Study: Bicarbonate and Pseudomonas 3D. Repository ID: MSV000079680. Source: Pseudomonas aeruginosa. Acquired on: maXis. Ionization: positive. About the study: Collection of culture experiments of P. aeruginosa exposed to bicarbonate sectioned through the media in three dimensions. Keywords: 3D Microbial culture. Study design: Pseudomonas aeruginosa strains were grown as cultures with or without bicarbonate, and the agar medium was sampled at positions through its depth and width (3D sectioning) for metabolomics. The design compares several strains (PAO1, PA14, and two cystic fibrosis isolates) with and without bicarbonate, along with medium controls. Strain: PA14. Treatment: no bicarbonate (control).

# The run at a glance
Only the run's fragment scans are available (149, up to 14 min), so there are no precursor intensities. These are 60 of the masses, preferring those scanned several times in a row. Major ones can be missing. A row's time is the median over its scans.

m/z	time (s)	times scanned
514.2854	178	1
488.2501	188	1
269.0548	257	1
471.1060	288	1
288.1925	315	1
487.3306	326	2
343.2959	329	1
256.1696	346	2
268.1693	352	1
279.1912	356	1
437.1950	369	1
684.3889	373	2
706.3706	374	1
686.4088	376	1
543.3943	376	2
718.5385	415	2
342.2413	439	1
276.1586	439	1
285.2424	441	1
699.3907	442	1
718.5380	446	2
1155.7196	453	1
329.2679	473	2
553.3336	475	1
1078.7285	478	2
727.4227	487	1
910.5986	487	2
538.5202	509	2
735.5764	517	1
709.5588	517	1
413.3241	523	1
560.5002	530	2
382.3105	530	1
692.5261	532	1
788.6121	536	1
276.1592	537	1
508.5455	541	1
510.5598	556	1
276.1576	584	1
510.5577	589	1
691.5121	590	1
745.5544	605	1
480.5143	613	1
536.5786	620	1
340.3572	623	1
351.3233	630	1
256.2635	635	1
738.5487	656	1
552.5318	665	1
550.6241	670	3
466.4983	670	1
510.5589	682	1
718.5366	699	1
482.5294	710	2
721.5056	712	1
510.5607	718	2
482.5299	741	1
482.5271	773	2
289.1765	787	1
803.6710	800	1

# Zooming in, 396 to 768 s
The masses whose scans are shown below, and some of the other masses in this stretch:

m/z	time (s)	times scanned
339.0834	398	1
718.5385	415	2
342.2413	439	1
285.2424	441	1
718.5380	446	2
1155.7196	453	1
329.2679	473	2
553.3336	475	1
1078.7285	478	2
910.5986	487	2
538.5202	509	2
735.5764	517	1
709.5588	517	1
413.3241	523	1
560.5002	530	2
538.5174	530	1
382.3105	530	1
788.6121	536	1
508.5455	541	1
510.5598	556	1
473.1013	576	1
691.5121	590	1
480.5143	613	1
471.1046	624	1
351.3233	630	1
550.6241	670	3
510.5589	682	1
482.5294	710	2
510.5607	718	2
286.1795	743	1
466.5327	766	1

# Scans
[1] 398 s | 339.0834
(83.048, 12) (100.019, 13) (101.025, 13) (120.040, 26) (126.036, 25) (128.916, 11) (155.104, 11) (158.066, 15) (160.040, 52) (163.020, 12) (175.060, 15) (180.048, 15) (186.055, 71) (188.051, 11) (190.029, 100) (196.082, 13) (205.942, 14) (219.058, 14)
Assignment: Ion formula C15H19N2O3S2+; adduct and structure open.
Fragment ions:
m/z 83.048 C5H7O+
m/z 160.040 C9H6NO2+
m/z 163.020 C9H7OS+
m/z 175.060 C8H15S2+
m/z 180.048 C9H10NOS+
m/z 186.055 C11H8NO2+
m/z 188.051 C11H10NS+
m/z 219.058 C11H11N2OS+

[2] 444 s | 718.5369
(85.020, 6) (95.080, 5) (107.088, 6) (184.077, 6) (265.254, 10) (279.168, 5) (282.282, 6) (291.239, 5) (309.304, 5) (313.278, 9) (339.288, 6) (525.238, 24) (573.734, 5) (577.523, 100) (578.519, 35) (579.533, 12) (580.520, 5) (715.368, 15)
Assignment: Ion formula C39H77NO8P+; adduct and structure open.

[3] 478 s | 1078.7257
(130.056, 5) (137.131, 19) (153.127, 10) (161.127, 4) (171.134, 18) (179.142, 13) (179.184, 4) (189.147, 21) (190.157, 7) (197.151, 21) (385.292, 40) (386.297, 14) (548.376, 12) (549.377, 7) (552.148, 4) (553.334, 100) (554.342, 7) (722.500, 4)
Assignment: Tentative composition C56H104NO18+. This ion alone may not settle the call. Much of the strong signal is not assigned to this ion.

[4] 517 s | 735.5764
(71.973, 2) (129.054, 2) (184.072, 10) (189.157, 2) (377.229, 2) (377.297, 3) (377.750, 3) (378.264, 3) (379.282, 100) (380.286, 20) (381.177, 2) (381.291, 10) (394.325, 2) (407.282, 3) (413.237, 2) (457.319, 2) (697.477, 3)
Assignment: Tentative composition C42H80NaO8+.

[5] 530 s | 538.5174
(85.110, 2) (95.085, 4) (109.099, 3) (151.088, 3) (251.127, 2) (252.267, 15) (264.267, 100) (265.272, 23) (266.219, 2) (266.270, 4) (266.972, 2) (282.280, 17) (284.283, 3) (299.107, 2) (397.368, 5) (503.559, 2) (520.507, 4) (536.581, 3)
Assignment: Fragments are those of a ceramide. Mass fits Cer 18:1;O2/16:0, C34H67NO3, as [M+H]+.
Fragment ions:
m/z 252.267 C17H34N+
m/z 264.267 C18H34N+
m/z 282.280 C18H36NO+
m/z 397.368 C25H49O3+
m/z 520.507 C34H66NO2+ loss of H2O

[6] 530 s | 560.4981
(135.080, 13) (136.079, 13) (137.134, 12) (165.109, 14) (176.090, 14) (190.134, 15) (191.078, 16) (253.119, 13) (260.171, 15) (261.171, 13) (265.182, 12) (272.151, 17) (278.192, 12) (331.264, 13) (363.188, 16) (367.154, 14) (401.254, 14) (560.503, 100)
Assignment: Comes out with scan 5, and together they fit one molecule, C34H67NO3, as [M+H]+ there and [M+Na]+ here. The ion is then C34H67NNaO3+.

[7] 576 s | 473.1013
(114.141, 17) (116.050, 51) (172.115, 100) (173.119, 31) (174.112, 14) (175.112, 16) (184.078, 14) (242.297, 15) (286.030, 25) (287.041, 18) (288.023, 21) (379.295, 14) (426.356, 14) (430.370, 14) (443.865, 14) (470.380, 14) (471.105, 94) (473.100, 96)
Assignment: Low-mass fragments fit 116.050 C8H6N+.

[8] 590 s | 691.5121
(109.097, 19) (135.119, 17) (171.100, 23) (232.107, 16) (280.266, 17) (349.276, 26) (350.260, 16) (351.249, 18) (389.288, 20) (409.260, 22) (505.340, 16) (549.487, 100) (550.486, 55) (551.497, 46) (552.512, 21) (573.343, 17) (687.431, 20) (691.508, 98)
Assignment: Not annotated.

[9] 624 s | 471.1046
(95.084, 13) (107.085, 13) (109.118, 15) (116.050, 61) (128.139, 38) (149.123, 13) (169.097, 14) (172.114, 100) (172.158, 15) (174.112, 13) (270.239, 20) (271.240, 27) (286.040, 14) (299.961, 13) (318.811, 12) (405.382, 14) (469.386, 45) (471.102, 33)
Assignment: Low-mass fragments fit 116.050 C8H6N+, 107.085 C8H11+.

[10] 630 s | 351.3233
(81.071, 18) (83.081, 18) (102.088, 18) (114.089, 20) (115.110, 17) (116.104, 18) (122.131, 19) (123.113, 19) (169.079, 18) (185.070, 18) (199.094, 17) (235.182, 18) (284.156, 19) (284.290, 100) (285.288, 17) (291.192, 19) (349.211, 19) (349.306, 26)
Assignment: Low-mass fragments fit 81.071 C6H9+.

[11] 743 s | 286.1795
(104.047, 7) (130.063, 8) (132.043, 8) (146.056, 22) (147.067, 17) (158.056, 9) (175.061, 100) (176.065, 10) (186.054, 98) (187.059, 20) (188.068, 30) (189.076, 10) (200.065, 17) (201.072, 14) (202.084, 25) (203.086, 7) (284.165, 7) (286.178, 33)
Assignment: Candidate ion formulas, none certain: C18H24NO2+ 0.40.

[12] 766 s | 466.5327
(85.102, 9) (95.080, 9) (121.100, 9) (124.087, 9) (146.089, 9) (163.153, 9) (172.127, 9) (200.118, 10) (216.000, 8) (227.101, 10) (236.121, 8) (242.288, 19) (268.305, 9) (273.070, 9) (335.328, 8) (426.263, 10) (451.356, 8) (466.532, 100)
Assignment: Tentative composition C32H68N+. This scan alone may not settle the call.

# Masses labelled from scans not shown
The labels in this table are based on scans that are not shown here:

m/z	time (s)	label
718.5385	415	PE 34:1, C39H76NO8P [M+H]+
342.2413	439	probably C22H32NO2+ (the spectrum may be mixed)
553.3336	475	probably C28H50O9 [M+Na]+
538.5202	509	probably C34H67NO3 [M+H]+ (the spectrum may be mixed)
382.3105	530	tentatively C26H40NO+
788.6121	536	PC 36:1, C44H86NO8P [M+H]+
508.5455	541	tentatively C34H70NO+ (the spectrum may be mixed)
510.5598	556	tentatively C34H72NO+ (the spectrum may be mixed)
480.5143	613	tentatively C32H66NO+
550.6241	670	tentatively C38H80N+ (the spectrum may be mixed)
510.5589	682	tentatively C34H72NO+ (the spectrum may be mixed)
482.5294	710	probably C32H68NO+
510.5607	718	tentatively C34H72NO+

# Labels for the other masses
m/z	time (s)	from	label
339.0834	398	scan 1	C15H19N2O3S2+
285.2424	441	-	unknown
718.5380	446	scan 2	probably C39H77NO8P+
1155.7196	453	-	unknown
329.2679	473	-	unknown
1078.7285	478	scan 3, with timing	probably [2M+NH4]+ of the molecule that gives 553.3336 (C28H50O9)
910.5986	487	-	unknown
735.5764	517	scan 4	tentatively C42H80NaO8+
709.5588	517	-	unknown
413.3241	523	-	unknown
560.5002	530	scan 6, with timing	probably [M+Na]+ of the molecule that gives 538.5174 (Cer 18:1;O2/16:0)
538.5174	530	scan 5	Cer 18:1;O2/16:0, C34H67NO3 [M+H]+
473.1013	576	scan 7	unknown
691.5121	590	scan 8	unknown
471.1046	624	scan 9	unknown
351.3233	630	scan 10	unknown
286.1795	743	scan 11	unknown
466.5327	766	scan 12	tentatively C32H68N+

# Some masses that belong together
- At 475 s, 2 masses probably come from one molecule, C28H50O9: 553.3336 [M+Na]+ and 1078.7285 [2M+NH4]+.
- At 530 s, 2 masses probably come from one molecule, Cer 18:1;O2/16:0 (C34H67NO3): 538.5174 [M+H]+ and 560.5002 [M+Na]+.